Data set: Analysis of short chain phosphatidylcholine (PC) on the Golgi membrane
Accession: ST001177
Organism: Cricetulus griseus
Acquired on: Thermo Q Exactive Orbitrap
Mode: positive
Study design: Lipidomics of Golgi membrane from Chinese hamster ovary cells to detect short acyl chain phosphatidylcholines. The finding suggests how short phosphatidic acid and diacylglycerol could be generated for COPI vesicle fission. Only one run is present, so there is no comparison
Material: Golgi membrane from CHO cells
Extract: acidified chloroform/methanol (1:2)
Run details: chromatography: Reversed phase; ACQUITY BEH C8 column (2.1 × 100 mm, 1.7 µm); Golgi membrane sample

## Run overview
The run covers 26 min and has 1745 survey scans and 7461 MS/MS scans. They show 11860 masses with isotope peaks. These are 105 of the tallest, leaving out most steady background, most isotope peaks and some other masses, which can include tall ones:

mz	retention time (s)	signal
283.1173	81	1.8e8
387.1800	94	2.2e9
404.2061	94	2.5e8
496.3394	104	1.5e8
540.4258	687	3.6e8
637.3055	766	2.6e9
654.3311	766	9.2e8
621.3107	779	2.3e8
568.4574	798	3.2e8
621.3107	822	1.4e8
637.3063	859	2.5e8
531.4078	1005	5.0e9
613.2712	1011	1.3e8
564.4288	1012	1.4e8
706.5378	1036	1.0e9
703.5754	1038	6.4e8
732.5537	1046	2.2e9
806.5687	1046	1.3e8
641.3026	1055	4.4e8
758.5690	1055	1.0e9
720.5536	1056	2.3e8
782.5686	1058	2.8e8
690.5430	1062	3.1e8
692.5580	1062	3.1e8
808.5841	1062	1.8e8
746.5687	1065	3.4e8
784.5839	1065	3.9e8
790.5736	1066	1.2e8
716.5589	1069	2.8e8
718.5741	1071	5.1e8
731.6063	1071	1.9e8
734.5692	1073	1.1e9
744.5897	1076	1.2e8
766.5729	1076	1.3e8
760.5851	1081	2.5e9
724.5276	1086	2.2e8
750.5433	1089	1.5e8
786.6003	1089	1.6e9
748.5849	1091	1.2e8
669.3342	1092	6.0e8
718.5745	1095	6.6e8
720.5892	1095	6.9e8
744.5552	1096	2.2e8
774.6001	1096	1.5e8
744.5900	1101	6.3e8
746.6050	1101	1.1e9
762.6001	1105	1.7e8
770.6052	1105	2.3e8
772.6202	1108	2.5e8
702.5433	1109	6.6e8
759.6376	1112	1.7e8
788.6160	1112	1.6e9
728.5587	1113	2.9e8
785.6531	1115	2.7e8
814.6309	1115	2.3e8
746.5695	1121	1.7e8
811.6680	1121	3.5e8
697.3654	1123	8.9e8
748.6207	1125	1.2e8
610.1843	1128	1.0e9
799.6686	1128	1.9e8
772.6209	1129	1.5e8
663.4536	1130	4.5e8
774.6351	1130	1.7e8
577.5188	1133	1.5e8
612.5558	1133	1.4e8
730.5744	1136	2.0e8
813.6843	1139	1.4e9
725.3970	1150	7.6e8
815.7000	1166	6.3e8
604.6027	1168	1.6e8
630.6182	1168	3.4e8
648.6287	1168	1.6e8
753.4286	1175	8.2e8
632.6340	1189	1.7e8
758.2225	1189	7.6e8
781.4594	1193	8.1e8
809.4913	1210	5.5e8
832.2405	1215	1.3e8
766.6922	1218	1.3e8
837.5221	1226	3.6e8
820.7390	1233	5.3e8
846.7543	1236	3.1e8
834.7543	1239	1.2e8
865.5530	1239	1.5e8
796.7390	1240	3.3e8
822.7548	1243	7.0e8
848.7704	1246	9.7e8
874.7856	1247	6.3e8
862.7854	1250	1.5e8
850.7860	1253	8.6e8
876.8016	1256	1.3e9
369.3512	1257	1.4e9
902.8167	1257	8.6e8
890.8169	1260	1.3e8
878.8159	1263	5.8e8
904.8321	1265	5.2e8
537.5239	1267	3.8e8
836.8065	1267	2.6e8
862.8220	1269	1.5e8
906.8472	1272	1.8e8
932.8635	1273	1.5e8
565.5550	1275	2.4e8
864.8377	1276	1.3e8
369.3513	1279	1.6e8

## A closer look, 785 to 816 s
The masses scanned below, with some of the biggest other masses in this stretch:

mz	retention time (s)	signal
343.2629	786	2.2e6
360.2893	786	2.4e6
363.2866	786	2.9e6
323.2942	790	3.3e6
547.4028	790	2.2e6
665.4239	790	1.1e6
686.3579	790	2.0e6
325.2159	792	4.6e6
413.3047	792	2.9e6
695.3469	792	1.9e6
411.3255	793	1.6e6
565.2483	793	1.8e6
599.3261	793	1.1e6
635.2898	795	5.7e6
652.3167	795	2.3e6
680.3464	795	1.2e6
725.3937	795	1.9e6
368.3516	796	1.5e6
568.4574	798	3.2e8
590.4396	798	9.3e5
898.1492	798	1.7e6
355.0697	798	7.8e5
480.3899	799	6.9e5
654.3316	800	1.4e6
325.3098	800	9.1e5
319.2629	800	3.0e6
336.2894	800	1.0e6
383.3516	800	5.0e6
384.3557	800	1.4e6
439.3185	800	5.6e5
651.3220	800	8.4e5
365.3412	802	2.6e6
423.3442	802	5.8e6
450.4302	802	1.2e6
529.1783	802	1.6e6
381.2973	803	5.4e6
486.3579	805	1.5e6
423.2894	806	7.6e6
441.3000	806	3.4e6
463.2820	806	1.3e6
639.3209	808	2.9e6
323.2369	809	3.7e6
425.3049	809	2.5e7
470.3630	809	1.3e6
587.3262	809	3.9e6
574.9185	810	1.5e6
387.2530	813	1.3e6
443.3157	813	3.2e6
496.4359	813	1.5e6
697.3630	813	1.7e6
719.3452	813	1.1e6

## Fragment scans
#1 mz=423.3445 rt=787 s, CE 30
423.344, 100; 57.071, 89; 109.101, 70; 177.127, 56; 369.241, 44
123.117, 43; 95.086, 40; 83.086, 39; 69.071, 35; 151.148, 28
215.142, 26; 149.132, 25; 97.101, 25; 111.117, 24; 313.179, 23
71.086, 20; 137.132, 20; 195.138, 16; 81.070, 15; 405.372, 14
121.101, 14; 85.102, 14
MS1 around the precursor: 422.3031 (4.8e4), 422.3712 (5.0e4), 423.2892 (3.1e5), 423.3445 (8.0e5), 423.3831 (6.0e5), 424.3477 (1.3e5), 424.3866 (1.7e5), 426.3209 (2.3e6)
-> Fragments with one fitting formula: 151.148 C11H19+, 149.132 C11H17+, 137.132 C10H17+, 121.101 C9H13+, 111.117 C8H15+, 109.101 C8H13+, 97.101 C7H13+, 95.086 C7H11+, 85.102 C6H13+, 83.086 C6H11+, 81.070 C6H9+, 71.086 C5H11+, 69.071 C5H9+. The spectrum may be mixed.

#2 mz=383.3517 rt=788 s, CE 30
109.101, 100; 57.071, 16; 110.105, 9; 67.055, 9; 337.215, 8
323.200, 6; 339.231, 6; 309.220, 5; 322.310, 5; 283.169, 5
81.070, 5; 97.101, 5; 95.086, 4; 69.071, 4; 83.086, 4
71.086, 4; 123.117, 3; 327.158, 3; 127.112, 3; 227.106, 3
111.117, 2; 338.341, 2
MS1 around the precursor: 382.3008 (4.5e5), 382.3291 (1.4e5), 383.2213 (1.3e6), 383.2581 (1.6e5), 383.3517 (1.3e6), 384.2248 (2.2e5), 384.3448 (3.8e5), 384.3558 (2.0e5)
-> C24H47O3+; most likely C24H46O3 as [M+H]+. No structure assigned. Confidence 0.87. Class: Fatty Acyls. The spectrum may be mixed.
Fragment ions: 57.071 C4H9+; 67.055 C5H7+; 69.071 C5H9+; 81.070 C6H9+; 95.086 C7H11+; 97.101 C7H13+; 109.101 C8H13+

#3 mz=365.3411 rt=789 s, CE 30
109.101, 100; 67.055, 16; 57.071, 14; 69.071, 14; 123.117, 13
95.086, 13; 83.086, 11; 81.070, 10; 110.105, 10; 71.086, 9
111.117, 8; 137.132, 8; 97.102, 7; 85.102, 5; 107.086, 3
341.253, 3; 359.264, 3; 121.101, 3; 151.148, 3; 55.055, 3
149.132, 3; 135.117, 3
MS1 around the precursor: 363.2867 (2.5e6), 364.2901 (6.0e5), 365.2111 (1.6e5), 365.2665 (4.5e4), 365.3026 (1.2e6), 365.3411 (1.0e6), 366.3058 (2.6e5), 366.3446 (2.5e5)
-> Composition C24H45O2+; not identified further. Confidence 0.97. Class: Fatty Acyls.
Fragment ions: 57.071 C4H9+; 67.055 C5H7+; 69.071 C5H9+; 71.086 C5H11+; 81.070 C6H9+; 83.086 C6H11+; 85.102 C6H13+; 95.086 C7H11+; 97.102 C7H13+; 109.101 C8H13+; 111.117 C8H15+; 137.132 C10H17+

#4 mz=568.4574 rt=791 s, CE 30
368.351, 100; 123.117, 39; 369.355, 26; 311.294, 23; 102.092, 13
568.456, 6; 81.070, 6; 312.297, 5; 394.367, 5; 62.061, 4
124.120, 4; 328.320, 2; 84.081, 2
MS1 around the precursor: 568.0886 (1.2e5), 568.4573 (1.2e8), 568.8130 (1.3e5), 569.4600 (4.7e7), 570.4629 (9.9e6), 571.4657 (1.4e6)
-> C33H62NO6+; most likely C33H61NO6 as [M+H]+. No structure assigned.

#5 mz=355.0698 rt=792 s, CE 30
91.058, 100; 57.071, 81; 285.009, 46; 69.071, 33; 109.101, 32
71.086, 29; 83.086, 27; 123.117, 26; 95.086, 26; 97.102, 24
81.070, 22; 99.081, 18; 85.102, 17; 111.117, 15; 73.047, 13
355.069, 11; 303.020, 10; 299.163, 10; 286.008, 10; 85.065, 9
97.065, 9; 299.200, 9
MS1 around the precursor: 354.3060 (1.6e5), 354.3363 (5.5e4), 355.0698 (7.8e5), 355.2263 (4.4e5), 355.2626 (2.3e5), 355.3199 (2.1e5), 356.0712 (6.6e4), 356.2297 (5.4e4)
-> Fragments with one fitting formula: 111.117 C8H15+, 109.101 C8H13+, 99.081 C6H11O+, 97.102 C7H13+, 97.065 C6H9O+, 95.086 C7H11+, 85.102 C6H13+, 85.065 C5H9O+, 83.086 C6H11+, 81.070 C6H9+, 71.086 C5H11+, 69.071 C5H9+. The spectrum may be mixed.

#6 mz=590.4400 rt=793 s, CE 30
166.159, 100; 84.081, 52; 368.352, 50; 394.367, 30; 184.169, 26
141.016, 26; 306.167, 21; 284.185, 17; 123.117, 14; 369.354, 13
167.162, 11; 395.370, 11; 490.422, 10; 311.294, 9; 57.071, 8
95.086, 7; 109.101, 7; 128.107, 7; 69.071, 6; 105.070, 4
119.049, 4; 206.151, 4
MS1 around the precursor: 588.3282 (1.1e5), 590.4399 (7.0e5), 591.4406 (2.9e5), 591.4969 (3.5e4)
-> Appears at about the same time as scan 4, and the two masses fit one molecule, C33H61NO6, as [M+H]+ there and [M+Na]+ here. The ion is then C33H61NNaO6+.
Fragment ions: 57.071 C4H9+; 69.071 C5H9+; 84.081 C5H10N+; 95.086 C7H11+; 105.070 C8H9+; 109.101 C8H13+; 119.049 C8H7O+; 128.107 C7H14NO+; 141.016 C4H6NaO4+; 166.159 C11H20N+; 184.169 C11H22NO+; 368.352 C23H46NO2+; 394.367 C23H49NNaO2+

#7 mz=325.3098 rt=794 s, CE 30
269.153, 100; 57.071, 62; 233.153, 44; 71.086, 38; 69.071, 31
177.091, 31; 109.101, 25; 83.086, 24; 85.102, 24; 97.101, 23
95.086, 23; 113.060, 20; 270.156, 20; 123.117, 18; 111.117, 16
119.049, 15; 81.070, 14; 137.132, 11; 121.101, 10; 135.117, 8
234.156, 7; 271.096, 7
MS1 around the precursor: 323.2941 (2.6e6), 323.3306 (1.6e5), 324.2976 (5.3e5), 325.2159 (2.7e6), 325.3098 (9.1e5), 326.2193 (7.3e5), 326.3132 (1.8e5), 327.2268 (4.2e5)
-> Best ion formula, uncertain: C21H41O2+. Confidence 0.83. The spectrum may be mixed.
Fragment ions: 57.071 C4H9+; 69.071 C5H9+; 71.086 C5H11+; 81.070 C6H9+; 83.086 C6H11+; 85.102 C6H13+; 95.086 C7H11+; 97.101 C7H13+; 109.101 C8H13+; 111.117 C8H15+; 113.060 C6H9O2+; 121.101 C9H13+; 135.117 C10H15+; 137.132 C10H17+

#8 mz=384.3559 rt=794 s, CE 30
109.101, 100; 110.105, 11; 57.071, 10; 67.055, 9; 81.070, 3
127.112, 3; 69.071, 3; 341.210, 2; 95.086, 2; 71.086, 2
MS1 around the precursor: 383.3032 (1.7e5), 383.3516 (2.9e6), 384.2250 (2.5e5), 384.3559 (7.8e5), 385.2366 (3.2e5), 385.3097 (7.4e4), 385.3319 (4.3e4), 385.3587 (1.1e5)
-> Fragments with one fitting formula: 109.101 C8H13+, 67.055 C5H7+.

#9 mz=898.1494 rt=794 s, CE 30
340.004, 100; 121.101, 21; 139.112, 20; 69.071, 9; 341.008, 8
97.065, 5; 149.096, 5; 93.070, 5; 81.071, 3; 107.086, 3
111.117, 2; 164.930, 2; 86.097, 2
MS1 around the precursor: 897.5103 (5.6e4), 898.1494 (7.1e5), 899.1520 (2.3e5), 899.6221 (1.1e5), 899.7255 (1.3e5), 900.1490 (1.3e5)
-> Fragments with one fitting formula: 139.112 C9H15O+, 121.101 C9H13+, 69.071 C5H9+.

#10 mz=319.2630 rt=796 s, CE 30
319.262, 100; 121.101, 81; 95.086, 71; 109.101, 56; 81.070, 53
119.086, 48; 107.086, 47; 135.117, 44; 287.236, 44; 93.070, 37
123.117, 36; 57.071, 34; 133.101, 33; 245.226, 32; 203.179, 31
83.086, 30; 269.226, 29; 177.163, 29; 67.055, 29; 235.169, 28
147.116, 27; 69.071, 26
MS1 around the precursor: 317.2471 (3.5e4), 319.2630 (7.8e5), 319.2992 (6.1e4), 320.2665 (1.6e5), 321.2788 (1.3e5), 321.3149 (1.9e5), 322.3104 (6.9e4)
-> A weak lead: FA 20:3;O methyl ester, C21H36O3, [M+H-H2O]+. Confidence 0.72.
Fragment ions: 57.071 C4H9+; 67.055 C5H7+; 69.071 C5H9+; 81.070 C6H9+; 83.086 C6H11+; 93.070 C7H9+; 95.086 C7H11+; 107.086 C8H11+; 109.101 C8H13+; 119.086 C9H11+; 121.101 C9H13+; 133.101 C10H13+; 135.117 C10H15+; 147.116 C11H15+; 177.163 C13H21+; 203.179 C15H23+; 245.226 C18H29+ (loss of C3H6O2); 269.226 C20H29+; 319.262 C21H35O2+ precursor

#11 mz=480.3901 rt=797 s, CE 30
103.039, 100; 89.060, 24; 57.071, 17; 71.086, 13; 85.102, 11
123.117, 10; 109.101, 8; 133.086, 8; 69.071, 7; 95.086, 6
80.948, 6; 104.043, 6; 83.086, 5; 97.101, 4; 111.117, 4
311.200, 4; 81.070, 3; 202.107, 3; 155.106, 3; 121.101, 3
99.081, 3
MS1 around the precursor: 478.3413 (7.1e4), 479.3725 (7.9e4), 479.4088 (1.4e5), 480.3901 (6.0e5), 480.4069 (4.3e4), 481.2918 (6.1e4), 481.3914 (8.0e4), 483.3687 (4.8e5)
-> Tentative formulas, best first: C25H54NO7+, score 0.73. The first would be C25H50O7 as [M+NH4]+. Under C25H54NO7+: assigned product ions: 109.101 C8H13+, 103.039 C4H7O3+, 95.086 C7H11+, 85.102 C6H13+, 83.086 C6H11+, 71.086 C5H11+, 69.071 C5H9+, 57.071 C4H9+.

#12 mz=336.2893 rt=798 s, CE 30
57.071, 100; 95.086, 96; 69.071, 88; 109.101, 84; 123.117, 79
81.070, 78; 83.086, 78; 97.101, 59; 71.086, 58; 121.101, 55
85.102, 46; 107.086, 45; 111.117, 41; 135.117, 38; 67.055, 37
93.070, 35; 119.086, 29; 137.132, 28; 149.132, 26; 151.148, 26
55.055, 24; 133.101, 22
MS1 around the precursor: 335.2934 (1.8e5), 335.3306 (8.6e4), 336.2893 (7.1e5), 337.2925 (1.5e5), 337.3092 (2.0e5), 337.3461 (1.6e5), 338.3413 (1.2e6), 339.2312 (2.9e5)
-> Composition C21H38NO2+; not identified further. Confidence 0.96.
Fragment ions: 55.055 C4H7+; 57.071 C4H9+; 67.055 C5H7+; 69.071 C5H9+; 71.086 C5H11+; 81.070 C6H9+; 83.086 C6H11+; 85.102 C6H13+; 93.070 C7H9+; 95.086 C7H11+; 97.101 C7H13+; 107.086 C8H11+; 109.101 C8H13+; 111.117 C8H15+; 119.086 C9H11+; 121.101 C9H13+; 133.101 C10H13+; 135.117 C10H15+; 137.132 C10H17+; 149.132 C11H17+; 151.148 C11H19+

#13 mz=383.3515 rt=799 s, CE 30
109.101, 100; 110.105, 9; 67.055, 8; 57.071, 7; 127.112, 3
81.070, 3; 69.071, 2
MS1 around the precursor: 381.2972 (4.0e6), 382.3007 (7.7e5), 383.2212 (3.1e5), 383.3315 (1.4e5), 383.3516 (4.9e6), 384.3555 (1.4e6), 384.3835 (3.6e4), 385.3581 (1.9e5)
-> Composition C24H47O3+; not identified further. Confidence 1.00. Class: Fatty Acyls.
Fragment ions: 57.071 C4H9+; 67.055 C5H7+; 109.101 C8H13+

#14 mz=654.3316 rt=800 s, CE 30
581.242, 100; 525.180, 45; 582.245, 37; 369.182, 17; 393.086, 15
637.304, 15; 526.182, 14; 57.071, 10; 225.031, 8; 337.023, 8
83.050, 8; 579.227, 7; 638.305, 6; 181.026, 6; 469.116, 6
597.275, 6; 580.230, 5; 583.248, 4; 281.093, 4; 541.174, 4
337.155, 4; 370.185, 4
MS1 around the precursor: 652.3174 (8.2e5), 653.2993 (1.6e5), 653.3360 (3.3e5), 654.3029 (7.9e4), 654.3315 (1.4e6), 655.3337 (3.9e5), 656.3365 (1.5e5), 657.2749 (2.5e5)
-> Best ion formula, uncertain: C33H54NO8P2+. The call may need more than this one scan. Confidence 0.57.
Fragment ions: 57.071 C4H9+; 83.050 C5H7O+; 181.026 C5H10O5P+; 225.031 C10H10O4P+; 281.093 C14H18O4P+; 337.023 C11H15O8P2+; 393.086 C15H23O8P2+; 525.180 C25H35O8P2+; 581.242 C29H43O8P2+ (loss of C4H11N); 597.275 C30H47O8P2+ (loss of C3H7N); 637.304 C33H51O8P2+ (loss of NH3)
Chance of each structure for C33H50O8P2 [M+NH4]+: CC(C)(C)c1ccc(OP2(=O)OCC3(CO2)COP(=O)(Oc2ccc(C(C)(C)C)cc2C(C)(C)C)OC3)c(C(C)(C)C)c1: 30%; not listed: 70%

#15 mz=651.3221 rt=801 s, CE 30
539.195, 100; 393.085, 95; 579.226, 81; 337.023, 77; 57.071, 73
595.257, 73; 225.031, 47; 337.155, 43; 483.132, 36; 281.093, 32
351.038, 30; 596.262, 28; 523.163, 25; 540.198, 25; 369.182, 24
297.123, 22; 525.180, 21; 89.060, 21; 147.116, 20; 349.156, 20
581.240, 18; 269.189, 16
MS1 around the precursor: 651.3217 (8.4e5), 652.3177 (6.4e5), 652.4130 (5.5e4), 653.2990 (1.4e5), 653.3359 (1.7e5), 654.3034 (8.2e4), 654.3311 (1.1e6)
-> Fragments with one fitting formula: 89.060 C4H9O2+. Commonly read as 89.060 (polyethylene glycol unit), though other structures fit.

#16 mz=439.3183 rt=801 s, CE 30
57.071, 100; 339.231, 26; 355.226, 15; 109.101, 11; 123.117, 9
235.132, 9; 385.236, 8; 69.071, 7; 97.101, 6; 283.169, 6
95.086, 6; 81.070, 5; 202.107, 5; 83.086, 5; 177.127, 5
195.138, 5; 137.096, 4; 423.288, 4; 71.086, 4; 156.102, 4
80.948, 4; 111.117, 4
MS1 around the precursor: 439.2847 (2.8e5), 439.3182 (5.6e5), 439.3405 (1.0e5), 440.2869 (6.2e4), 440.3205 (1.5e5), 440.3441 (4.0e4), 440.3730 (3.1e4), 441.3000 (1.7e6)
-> Fragments with one fitting formula: 109.101 C8H13+, 97.101 C7H13+, 95.086 C7H11+, 83.086 C6H11+, 81.070 C6H9+, 69.071 C5H9+.

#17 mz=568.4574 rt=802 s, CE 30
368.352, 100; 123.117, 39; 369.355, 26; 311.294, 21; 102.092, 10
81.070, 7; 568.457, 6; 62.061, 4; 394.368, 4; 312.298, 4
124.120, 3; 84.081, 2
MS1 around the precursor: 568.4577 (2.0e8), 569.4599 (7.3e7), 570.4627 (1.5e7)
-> C33H62NO6+; most likely C33H61NO6 as [M+H]+. No structure assigned. Confidence 0.84.
Fragment ions: 62.061 C2H8NO+; 81.070 C6H9+; 102.092 C5H12NO+; 368.352 C23H46NO2+; 394.368 C25H48NO2+; 568.457 C33H62NO6+ precursor
Chance of each structure for C33H61NO6 [M+H]+: CCCCCCCCCCCCCCCCCC(=O)OCCN1C(C)(C)CC(OC(=O)CCC(=O)O)CC1(C)C (in silico): 21%; not listed: 79%

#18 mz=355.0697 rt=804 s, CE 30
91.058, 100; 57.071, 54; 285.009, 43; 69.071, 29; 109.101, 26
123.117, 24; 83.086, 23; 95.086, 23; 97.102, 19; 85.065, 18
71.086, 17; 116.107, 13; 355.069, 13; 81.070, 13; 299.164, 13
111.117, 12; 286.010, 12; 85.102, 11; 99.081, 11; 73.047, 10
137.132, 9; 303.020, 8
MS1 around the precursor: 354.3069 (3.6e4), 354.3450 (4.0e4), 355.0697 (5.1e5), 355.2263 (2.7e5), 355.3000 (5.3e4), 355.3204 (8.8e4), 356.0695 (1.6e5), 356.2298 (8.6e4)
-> Fragments with one fitting formula: 137.132 C10H17+, 116.107 C6H14NO+, 111.117 C8H15+, 109.101 C8H13+, 99.081 C6H11O+, 97.102 C7H13+, 95.086 C7H11+, 85.102 C6H13+, 85.065 C5H9O+, 83.086 C6H11+, 81.070 C6H9+, 71.086 C5H11+, 69.071 C5H9+. The spectrum may be mixed.

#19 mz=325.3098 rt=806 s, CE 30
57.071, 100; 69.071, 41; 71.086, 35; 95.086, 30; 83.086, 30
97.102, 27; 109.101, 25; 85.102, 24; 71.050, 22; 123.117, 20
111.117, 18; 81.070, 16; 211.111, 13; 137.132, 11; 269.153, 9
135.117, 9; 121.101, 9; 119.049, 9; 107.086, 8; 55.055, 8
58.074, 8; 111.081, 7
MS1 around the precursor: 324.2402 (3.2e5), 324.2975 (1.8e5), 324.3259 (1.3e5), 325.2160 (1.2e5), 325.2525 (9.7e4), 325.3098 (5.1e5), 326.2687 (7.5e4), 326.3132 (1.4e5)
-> Probably FA 21:1, C21H40O2, as [M+H]+. Confidence 0.78.
Fragment ions: 55.055 C4H7+; 57.071 C4H9+; 69.071 C5H9+; 71.050 C4H7O+; 71.086 C5H11+; 81.070 C6H9+; 83.086 C6H11+; 85.102 C6H13+; 95.086 C7H11+; 97.102 C7H13+; 107.086 C8H11+; 109.101 C8H13+; 111.081 C7H11O+; 111.117 C8H15+; 121.101 C9H13+; 135.117 C10H15+; 137.132 C10H17+

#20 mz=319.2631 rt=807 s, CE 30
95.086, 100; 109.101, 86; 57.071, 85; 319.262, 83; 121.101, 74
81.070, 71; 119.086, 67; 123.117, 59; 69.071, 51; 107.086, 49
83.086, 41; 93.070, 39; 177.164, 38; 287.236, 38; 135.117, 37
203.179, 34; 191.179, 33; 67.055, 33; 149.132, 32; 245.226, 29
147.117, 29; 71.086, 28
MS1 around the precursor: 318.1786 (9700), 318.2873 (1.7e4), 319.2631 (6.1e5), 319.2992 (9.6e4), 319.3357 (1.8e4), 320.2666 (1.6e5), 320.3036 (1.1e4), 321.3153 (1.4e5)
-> C21H35O2+; most likely C21H34O2 as [M+H]+. No structure assigned. Confidence 0.89.
Fragment ions: 57.071 C4H9+; 67.055 C5H7+; 69.071 C5H9+; 71.086 C5H11+; 81.070 C6H9+; 83.086 C6H11+; 93.070 C7H9+; 95.086 C7H11+; 107.086 C8H11+; 109.101 C8H13+; 119.086 C9H11+; 121.101 C9H13+; 135.117 C10H15+; 147.117 C11H15+; 149.132 C11H17+; 177.164 C13H21+; 191.179 C14H23+; 203.179 C15H23+; 245.226 C18H29+ (loss of C3H6O2); 319.262 C21H35O2+ precursor
Chance of each structure for C21H34O2 [M+H]+: COC(=O)C1(C)CCCC2(C)C3CCC(C(C)C)=CC3CCC12: 15%; not listed: 85%

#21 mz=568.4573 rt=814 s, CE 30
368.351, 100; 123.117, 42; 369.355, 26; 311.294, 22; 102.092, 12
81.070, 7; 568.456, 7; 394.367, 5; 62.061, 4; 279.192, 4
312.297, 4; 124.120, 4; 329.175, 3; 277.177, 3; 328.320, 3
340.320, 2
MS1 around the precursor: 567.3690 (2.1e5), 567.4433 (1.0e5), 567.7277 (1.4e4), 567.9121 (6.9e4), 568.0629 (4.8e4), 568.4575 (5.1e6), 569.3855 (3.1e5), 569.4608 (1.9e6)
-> C33H62NO6+; most likely C33H61NO6 as [M+H]+. No structure assigned.

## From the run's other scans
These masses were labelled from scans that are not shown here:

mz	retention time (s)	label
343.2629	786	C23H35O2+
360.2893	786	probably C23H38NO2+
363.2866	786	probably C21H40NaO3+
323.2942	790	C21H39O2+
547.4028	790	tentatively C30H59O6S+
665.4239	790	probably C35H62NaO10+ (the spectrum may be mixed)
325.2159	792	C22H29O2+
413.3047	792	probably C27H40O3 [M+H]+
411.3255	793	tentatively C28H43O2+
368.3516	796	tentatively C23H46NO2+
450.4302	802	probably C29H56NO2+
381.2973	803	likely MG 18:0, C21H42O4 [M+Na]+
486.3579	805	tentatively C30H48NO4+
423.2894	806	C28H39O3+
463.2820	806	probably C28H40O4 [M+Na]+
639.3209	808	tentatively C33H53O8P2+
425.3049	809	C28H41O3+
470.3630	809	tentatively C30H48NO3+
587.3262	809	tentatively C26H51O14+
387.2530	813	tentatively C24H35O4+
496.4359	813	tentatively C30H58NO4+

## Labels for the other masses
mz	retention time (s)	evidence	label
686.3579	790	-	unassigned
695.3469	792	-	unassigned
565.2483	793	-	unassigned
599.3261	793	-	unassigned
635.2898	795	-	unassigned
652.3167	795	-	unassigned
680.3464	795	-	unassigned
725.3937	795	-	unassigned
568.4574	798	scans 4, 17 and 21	probably C33H61NO6 [M+H]+
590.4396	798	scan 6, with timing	probably [M+Na]+ of the molecule that gives 568.4574 (C33H61NO6)
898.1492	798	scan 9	unassigned
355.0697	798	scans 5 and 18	unassigned
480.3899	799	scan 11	unassigned
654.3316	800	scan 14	tentatively C33H54NO8P2+
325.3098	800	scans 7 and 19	likely FA 21:1, C21H40O2 [M+H]+
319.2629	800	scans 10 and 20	tentatively FA 20:3;O methyl ester, C21H36O3 [M+H-H2O]+
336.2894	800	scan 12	C21H38NO2+
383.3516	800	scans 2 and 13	probably C24H46O3 [M+H]+ (the spectrum may be mixed)
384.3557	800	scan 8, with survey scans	probably an isotope peak of 383.3516
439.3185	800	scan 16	unassigned
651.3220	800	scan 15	unassigned
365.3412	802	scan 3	C24H45O2+
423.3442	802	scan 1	unassigned
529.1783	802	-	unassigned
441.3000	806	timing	probably [M+H]+ of the molecule that gives 463.2820 (C28H40O4)
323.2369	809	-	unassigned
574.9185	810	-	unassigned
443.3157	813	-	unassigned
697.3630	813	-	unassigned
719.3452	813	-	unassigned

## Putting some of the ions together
- At 798 s, 2 masses probably come from one molecule, C33H61NO6: 568.4574 [M+H]+ and 590.4396 [M+Na]+.
- At 806 s, 2 masses probably come from one molecule, C28H40O4: 463.2820 [M+Na]+ and 441.3000 [M+H]+.